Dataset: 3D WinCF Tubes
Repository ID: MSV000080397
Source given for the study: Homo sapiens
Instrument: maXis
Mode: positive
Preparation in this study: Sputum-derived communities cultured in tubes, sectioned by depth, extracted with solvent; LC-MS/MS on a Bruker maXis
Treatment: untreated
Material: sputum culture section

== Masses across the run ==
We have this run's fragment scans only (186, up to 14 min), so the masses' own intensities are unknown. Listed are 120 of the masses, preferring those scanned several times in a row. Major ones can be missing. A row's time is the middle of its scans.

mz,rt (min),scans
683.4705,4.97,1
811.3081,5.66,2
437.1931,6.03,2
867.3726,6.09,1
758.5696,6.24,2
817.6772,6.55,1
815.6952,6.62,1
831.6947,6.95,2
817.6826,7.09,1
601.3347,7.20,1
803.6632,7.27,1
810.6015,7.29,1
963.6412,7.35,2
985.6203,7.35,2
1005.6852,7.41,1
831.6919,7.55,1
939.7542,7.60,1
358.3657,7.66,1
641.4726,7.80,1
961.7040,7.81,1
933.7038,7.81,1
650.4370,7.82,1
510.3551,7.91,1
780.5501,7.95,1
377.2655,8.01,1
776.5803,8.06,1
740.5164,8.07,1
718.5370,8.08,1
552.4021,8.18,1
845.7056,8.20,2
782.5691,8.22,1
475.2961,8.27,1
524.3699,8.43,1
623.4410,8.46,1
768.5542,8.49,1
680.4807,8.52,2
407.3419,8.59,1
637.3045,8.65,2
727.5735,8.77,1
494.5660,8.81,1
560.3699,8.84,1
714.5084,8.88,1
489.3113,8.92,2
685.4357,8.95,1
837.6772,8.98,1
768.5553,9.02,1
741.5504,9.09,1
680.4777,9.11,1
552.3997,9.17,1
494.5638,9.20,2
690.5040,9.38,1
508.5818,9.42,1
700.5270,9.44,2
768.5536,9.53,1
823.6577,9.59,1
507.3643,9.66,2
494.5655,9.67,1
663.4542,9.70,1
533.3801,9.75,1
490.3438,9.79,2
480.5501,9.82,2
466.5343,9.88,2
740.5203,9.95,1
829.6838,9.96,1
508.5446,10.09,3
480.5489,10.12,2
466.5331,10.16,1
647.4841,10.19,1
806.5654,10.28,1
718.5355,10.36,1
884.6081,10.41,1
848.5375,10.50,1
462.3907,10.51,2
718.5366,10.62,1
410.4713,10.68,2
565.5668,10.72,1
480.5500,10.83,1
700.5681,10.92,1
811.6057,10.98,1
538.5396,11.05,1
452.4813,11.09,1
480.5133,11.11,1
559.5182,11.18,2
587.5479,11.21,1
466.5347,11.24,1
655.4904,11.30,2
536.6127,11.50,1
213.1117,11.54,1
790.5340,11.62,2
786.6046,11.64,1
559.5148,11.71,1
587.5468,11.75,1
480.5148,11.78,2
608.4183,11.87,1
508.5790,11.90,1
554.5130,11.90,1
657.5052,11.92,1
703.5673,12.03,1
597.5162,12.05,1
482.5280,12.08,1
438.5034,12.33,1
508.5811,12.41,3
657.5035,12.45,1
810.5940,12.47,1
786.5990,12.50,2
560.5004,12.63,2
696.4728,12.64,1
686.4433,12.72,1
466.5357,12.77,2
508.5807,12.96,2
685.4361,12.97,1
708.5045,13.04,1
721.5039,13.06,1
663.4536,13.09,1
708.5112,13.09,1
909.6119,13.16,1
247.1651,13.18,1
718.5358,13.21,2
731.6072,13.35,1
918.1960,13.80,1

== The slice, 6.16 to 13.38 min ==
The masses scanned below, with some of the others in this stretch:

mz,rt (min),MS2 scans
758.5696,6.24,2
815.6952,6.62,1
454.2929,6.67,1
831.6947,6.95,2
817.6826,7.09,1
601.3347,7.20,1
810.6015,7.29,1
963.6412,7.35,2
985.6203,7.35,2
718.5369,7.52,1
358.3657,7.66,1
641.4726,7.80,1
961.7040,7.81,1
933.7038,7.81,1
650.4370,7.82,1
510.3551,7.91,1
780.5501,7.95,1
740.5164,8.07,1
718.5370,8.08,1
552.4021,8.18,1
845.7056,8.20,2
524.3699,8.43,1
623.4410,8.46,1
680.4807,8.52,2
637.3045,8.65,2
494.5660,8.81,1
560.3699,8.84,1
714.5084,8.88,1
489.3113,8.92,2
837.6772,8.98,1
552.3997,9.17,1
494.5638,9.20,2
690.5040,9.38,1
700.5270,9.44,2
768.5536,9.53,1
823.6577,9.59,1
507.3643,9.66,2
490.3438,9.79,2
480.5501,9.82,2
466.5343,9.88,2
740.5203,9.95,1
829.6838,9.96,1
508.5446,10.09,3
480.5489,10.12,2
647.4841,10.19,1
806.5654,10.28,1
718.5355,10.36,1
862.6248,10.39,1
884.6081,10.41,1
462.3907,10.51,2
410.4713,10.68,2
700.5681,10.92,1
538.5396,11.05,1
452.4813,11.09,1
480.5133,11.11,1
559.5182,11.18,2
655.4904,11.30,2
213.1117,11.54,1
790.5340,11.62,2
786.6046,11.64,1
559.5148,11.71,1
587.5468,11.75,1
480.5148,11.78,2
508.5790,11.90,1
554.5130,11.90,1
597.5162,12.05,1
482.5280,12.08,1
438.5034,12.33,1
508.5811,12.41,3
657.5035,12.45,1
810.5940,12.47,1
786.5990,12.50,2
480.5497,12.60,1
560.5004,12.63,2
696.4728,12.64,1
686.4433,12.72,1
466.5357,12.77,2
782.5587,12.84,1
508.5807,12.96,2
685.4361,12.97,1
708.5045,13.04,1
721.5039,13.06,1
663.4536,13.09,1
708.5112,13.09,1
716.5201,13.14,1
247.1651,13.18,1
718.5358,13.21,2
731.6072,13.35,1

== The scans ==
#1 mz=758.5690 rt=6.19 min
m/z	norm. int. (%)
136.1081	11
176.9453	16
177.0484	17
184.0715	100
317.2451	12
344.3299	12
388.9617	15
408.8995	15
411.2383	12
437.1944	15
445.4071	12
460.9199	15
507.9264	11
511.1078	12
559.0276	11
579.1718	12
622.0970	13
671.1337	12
Fragments are those of a phosphatidylcholine. Mass fits PC 34:2, C42H80NO8P, as [M+H]+.
Annotated peaks:
  317.2451: C21H33O2+
  344.3299: C24H42N+

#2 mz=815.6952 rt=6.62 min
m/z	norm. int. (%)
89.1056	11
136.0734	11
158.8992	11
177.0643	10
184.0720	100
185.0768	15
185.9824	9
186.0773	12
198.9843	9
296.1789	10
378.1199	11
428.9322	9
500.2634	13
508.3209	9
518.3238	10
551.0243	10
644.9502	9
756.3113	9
Fragments are those of a sphingomyelin. Mass fits SM 42:1;O2, C47H95N2O6P, as [M+H]+.
Annotated peaks:
  89.1056: C4H13N2+
  177.0643: C9H9N2O2+

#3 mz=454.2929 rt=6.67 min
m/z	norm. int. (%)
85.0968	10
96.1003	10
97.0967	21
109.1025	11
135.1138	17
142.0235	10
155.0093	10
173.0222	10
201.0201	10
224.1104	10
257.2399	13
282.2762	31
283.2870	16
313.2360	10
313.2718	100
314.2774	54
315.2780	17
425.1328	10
lysophosphatidylethanolamine; LPE 16:0; C21H44NO7P; [M+H]+. Branching and the place of the chain on the backbone are not determined.
Annotated peaks:
  155.0093: C3H8O5P+
  282.2762: C18H36NO+
  313.2360: C18H33O4+
  313.2718: C19H37O3+

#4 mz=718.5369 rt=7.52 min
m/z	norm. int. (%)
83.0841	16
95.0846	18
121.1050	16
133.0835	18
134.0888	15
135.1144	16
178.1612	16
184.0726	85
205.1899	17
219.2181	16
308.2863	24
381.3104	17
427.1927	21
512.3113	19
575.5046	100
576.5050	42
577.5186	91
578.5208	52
The ion is C39H77NO8P+. Class: Glycerophospholipids.
Annotated peaks:
  83.0841: C6H11+
  95.0846: C7H11+
  381.3104: C20H46O4P+
  575.5046: C37H67O4+
  577.5186: C37H69O4+
  578.5208: C33H73NO4P+

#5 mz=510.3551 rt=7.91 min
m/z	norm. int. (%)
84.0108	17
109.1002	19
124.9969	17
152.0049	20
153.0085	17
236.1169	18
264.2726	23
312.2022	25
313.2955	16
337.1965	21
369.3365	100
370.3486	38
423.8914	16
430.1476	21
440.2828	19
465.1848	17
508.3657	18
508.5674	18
LPE 20:0, C25H52NO7P, [M+H]+; lysophosphatidylethanolamine by its class-specific fragments. The spectrum gives chain length, not branching or attachment site.
Annotated peaks:
  109.1002: C8H13+
  369.3365: C23H45O3+

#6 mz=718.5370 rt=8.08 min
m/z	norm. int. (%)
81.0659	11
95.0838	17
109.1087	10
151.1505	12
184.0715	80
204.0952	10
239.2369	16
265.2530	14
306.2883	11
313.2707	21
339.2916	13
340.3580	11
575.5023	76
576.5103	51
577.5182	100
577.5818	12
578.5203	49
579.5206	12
The ion is C39H77NO8P+. Class: Glycerophospholipids.
Annotated peaks:
  239.2369: C16H31O+
  265.2530: C18H33O+
  313.2707: C19H37O3+
  340.3580: C22H46NO+
  575.5023: C37H67O4+
  576.5103: C33H71NO4P+
  577.5182: C37H69O4+

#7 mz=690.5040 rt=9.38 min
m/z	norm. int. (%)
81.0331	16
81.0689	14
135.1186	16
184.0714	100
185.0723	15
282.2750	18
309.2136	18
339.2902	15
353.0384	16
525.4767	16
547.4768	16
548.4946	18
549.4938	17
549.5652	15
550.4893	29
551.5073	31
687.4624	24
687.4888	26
PC 29:1, C37H72NO8P, [M+H]+; phosphatidylcholine by its class-specific fragments. Only the total of carbons and double bonds is known.
Annotated peaks:
  81.0331: C5H5O+
  81.0689: C6H9+
  339.2902: C21H39O3+
  549.4938: C32H70O4P+
  550.4893: C31H69NO4P+

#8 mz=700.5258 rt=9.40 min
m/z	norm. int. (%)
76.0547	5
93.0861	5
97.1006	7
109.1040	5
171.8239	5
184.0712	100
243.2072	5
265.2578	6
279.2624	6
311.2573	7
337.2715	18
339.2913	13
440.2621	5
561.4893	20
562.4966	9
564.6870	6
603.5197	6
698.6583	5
Tentative composition C39H75NO7P+. Class: Glycerophospholipids.
Annotated peaks:
  97.1006: C7H13+
  311.2573: C19H35O3+
  337.2715: C21H37O3+
  561.4893: C36H65O4+
  562.4966: C32H69NO4P+

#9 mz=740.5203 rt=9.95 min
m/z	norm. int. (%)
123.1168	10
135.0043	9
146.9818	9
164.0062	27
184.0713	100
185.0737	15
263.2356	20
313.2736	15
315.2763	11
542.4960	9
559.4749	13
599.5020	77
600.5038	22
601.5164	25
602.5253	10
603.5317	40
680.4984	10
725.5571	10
The ion is C41H75NO8P+.
Annotated peaks:
  123.1168: C9H15+
  263.2356: C18H31O+
  313.2736: C19H37O3+
  599.5020: C39H67O4+
  601.5164: C39H69O4+
  603.5317: C39H71O4+
  680.4984: C39H71NO6P+ (loss of C2H4O2)

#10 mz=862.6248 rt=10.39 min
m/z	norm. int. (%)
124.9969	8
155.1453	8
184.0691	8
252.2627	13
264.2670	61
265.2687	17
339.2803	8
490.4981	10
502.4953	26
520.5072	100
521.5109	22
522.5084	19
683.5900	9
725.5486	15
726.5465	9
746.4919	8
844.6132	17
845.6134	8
Tentative: Hex2Cer 18:1;O2/16:0 (C46H87NO13, [M+H]+).
Annotated peaks:
  264.2670: C18H34N+
  490.4981: C33H64NO+
  502.4953: C34H64NO+
  520.5072: C34H66NO2+
  844.6132: C46H86NO12+ (loss of H2O)

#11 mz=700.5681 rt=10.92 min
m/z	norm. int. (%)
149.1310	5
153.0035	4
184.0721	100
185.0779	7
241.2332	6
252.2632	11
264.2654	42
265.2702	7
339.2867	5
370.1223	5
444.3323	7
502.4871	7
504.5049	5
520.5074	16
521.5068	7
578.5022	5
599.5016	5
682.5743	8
Level 3: HexCer 18:1;O2/16:0 | C40H77NO8 | [M+H]+.
Annotated peaks:
  149.1310: C11H17+
  264.2654: C18H34N+
  339.2867: C21H39O3+
  444.3323: C24H46NO6+
  520.5074: C34H66NO2+
  521.5068: C38H65+
  578.5022: C32H68NO7+
  599.5016: C39H67O4+

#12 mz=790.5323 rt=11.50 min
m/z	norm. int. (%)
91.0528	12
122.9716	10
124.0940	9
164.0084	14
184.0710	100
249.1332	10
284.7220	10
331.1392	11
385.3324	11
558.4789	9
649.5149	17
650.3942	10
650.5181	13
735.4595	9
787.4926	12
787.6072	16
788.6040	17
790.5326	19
Tentative composition C45H77NO8P+. This scan alone may not settle the call.
Annotated peaks:
  91.0528: C7H7+
  790.5326: precursor

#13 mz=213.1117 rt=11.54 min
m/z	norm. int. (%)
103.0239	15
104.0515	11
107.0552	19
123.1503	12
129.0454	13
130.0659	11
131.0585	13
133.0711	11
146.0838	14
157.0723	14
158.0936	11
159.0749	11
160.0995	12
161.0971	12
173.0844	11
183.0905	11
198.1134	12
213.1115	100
By mass alone: 130.0659 C9H8N+. Often a marker: 130.0659 (indole methylene); isomers are possible.

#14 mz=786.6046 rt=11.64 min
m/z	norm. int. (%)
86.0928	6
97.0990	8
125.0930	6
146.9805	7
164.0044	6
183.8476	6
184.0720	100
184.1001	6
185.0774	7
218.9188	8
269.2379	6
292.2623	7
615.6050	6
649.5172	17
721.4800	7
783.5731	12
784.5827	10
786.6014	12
The ion is C44H85NO8P+. Class: Glycerophospholipids.
Annotated peaks:
  292.2623: C19H34NO+
  615.6050: C42H79O2+
  786.6014: precursor

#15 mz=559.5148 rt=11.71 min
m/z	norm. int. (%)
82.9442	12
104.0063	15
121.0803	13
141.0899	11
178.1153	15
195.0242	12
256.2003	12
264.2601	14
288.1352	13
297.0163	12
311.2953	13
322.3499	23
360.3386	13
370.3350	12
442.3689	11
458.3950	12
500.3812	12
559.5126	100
Tentative composition C34H68N2NaO2+. This ion alone may not settle the call.

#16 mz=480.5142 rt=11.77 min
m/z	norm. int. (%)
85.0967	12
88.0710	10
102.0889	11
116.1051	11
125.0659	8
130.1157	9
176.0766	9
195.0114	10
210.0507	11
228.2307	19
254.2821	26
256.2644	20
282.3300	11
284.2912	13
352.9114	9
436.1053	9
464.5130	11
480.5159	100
Tentative composition C32H66NO+.

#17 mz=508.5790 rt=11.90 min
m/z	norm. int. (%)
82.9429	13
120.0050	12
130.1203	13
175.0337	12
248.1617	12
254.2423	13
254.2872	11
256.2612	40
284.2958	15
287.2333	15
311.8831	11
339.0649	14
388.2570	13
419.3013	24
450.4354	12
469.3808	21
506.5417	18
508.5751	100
Tentative composition C35H74N+. This scan alone may not settle the call. Much of the strong signal is not assigned to this ion.

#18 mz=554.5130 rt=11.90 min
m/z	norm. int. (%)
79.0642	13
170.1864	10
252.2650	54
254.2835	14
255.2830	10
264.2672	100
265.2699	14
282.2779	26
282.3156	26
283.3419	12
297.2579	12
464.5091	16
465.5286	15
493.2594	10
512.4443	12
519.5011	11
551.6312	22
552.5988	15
Probably Cer 34:1;O3, C34H67NO4, as [M+H]+.
Annotated peaks:
  254.2835: C17H36N+
  264.2672: C18H34N+
  282.2779: C18H36NO+
  282.3156: C19H40N+
  297.2579: C22H33+

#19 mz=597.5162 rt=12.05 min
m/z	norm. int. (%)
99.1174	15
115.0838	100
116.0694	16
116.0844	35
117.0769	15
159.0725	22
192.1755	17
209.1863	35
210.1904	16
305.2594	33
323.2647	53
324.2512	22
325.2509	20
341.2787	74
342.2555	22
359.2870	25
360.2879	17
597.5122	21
By mass alone: 116.0694 C5H10NO2+, 99.1174 C7H15+.

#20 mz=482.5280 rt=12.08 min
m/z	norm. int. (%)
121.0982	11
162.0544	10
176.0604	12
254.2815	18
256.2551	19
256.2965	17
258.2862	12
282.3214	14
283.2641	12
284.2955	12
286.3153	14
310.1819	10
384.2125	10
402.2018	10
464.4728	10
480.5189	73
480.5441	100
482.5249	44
Tentative composition C32H68NO+. This scan alone may not settle the call. Much of the strong signal is not assigned to this ion.

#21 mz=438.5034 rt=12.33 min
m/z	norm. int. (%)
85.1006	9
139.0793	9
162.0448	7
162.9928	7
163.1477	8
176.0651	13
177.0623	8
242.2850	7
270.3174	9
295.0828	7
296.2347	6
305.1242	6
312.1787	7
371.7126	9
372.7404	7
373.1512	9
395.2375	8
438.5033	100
Tentative composition C30H64N+. This scan alone may not settle the call.

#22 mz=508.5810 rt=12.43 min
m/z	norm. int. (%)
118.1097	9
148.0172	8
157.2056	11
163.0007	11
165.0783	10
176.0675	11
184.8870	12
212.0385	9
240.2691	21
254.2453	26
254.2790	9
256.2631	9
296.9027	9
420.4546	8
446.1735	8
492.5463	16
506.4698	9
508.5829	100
Tentative composition C35H74N+.

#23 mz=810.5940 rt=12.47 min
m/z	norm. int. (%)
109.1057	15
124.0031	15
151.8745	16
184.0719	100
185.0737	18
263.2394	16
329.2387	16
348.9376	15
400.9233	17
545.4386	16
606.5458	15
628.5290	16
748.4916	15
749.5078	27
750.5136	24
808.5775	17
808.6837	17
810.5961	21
Tentative composition C46H85NO8P+. This scan alone may not settle the call.

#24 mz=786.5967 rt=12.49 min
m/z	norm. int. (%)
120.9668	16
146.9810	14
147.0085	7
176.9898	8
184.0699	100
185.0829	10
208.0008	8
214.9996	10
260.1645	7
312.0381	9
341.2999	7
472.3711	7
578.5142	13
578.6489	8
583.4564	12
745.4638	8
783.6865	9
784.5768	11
Tentative composition C44H85NO8P+.

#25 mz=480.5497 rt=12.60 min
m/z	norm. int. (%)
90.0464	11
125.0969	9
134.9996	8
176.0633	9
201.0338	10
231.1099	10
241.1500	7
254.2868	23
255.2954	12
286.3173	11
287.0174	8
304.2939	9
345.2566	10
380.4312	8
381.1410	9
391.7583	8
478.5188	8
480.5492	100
Tentative composition C33H70N+. This scan alone may not settle the call.

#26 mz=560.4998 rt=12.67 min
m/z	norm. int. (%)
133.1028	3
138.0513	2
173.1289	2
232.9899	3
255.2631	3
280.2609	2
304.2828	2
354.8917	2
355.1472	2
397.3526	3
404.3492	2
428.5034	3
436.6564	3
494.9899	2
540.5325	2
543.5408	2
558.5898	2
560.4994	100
The ion is C34H67NNaO3+. This ion alone may not settle the call.

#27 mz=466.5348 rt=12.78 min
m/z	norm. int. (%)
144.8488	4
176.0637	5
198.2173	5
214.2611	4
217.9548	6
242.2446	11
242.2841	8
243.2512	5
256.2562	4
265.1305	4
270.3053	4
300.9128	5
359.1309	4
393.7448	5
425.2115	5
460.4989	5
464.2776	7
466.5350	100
Tentative composition C32H68N+. This scan alone may not settle the call.

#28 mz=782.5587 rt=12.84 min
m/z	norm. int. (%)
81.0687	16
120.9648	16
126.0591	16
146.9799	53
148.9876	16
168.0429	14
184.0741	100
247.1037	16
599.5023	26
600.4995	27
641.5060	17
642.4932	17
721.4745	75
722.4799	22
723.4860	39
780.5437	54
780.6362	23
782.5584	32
Tentative composition C42H82NNaO8P+. This scan alone may not settle the call.

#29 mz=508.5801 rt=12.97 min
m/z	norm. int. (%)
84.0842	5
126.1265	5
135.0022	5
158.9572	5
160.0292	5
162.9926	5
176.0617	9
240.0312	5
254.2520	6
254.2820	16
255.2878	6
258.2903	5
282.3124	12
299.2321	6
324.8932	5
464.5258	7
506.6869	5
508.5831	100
Tentative composition C35H74N+. This scan alone may not settle the call.

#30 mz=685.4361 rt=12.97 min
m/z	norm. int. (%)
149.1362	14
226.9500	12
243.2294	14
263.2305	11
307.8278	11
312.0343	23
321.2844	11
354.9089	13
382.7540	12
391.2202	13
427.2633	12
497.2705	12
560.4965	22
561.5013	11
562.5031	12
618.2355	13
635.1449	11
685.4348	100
The ion is C42H63NaO4P+. This ion alone may not settle the call. Much of the strong signal is not assigned to this ion.

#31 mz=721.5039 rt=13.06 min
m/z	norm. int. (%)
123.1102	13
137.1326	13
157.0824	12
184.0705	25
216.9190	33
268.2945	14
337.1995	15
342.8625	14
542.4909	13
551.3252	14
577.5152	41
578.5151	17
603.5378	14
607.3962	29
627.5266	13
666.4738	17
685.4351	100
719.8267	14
Tentative composition C38H74O10P+. This scan alone may not settle the call. Much of the strong signal is not assigned to this ion.

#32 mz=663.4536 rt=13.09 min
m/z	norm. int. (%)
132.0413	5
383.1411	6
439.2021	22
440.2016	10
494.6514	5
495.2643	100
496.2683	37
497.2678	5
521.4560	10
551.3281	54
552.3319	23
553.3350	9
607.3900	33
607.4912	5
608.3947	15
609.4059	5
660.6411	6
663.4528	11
C42H63O4P, [M+H]+: Tris(2,4-di-tert-butylphenyl)phosphate or an isomer (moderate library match). CC(C)(C)c1ccc(OP(=O)(Oc2ccc(C(C)(C)C)cc2C(C)(C)C)Oc2ccc(C(C)(C)C)cc2C(C)(C)C)c(C(C)(C)C)c1. Belongs to Organic acids and derivatives > Organic phosphoric acids and derivatives.
Annotated peaks:
  383.1411: C22H24O4P+
  439.2021: C26H32O4P+
  495.2643: C30H40O4P+
  551.3281: C34H48O4P+
  607.3900: C38H56O4P+ (loss of C4H8)
  663.4528: precursor

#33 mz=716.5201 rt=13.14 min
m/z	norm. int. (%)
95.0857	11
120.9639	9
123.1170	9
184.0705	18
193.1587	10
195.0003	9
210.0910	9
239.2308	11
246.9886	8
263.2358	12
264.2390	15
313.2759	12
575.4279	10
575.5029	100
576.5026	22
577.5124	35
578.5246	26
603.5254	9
The ion is C39H75NO8P+. Class: Glycerophospholipids.
Annotated peaks:
  95.0857: C7H11+
  123.1170: C9H15+
  193.1587: C13H21O+
  210.0910: C14H12NO+
  263.2358: C18H31O+
  575.5029: C37H67O4+

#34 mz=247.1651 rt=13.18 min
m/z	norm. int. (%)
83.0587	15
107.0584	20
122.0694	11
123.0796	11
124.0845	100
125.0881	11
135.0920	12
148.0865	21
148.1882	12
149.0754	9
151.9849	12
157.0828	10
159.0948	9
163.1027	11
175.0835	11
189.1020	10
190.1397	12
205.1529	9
Tentative composition C12H19N6+. This scan alone may not settle the call. Much of the strong signal is not assigned to this ion.

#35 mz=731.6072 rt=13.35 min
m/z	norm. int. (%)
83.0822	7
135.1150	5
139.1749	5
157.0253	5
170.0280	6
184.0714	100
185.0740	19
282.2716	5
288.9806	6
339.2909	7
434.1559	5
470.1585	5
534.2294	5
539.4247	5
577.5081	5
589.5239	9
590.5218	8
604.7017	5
sphingomyelin; SM 36:1;O2; C41H83N2O6P; [M+H]+. Sum composition; the individual chains are not resolved.
Annotated peaks:
  135.1150: C10H15+
  157.0253: C3H10O5P+
  590.5218: C34H73NO4P+

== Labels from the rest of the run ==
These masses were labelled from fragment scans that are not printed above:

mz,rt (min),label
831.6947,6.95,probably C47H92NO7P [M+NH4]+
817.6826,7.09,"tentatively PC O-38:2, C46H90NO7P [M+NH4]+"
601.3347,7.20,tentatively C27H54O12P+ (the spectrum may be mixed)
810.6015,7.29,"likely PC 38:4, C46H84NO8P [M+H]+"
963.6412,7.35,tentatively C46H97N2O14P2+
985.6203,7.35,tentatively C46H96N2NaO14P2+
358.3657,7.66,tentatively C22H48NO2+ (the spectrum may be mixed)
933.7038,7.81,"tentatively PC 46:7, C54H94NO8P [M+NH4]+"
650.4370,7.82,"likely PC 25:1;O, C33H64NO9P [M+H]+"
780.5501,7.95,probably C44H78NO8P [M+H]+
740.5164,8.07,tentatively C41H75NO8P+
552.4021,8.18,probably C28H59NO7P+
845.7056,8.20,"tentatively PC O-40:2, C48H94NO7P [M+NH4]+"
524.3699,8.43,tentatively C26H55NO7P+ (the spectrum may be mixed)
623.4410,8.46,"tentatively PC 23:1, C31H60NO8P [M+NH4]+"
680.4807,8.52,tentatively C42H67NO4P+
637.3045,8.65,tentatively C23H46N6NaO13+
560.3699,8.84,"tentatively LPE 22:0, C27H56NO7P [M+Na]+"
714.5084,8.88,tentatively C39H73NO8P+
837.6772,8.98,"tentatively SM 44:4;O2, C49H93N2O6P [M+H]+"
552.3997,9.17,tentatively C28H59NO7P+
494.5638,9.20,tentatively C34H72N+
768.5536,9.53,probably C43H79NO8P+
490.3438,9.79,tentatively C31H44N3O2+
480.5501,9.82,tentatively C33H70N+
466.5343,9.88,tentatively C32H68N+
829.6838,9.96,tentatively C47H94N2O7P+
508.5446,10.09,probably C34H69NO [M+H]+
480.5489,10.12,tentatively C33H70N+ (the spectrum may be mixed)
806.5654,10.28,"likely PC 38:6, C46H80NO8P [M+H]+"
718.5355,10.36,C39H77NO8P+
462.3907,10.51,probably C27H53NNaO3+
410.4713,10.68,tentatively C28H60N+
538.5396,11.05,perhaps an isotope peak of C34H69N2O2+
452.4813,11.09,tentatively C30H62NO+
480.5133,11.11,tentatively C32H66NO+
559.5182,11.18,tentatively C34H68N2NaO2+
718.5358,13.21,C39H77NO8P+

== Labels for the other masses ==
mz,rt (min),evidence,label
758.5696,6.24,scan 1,"PC 34:2, C42H80NO8P [M+H]+"
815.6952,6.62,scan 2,"SM 42:1;O2, C47H95N2O6P [M+H]+"
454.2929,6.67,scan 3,"LPE 16:0, C21H44NO7P [M+H]+"
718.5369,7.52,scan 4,C39H77NO8P+
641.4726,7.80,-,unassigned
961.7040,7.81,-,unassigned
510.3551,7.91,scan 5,"LPE 20:0, C25H52NO7P [M+H]+"
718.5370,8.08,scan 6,C39H77NO8P+
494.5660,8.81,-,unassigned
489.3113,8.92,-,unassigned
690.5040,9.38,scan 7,"PC 29:1, C37H72NO8P [M+H]+"
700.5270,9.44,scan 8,tentatively C39H75NO7P+
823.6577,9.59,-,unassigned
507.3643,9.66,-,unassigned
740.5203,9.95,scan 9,C41H75NO8P+
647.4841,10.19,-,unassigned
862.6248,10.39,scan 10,"tentatively Hex2Cer 18:1;O2/16:0 or an isomer, C46H87NO13 [M+H]+"
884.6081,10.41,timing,probably [M+Na]+ of the molecule that gives 862.6248 (tentatively Hex2Cer 18:1;O2/16:0 or an isomer)
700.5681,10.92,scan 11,"HexCer 18:1;O2/16:0, C40H77NO8 [M+H]+"
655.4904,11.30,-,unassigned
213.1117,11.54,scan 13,unassigned
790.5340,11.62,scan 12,tentatively C45H77NO8P+
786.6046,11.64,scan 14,C44H85NO8P+
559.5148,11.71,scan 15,tentatively C34H68N2NaO2+
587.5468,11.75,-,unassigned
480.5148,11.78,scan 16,tentatively C32H66NO+
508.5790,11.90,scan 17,tentatively C35H74N+ (the spectrum may be mixed)
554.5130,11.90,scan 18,"likely Cer 34:1;O3, C34H67NO4 [M+H]+"
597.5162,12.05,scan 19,unassigned
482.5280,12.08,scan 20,tentatively C32H68NO+ (the spectrum may be mixed)
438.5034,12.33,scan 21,tentatively C30H64N+
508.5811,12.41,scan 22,tentatively C35H74N+
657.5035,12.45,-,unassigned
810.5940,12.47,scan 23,tentatively C46H85NO8P+
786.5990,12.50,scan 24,tentatively C44H85NO8P+
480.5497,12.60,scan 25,tentatively C33H70N+
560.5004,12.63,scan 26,probably C34H67NNaO3+
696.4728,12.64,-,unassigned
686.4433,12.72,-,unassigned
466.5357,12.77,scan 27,tentatively C32H68N+
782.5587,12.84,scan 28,tentatively C42H82NNaO8P+
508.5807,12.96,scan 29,tentatively C35H74N+
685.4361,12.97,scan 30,probably C42H63NaO4P+ (the spectrum may be mixed)
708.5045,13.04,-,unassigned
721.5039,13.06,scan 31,tentatively C38H74O10P+ (the spectrum may be mixed)
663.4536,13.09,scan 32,"tentatively Tris(2,4-di-tert-butylphenyl)phosphate or an isomer, C42H63O4P [M+H]+, usually a lab contaminant"
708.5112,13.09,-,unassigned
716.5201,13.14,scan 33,C39H75NO8P+
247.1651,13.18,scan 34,tentatively C12H19N6+ (the spectrum may be mixed)
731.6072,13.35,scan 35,"SM 36:1;O2, C41H83N2O6P [M+H]+"

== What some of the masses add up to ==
- At 10.39 min, 2 masses probably come from one molecule, tentatively Hex2Cer 18:1;O2/16:0 or an isomer (C46H87NO13): 862.6248 [M+H]+ and 884.6081 [M+Na]+.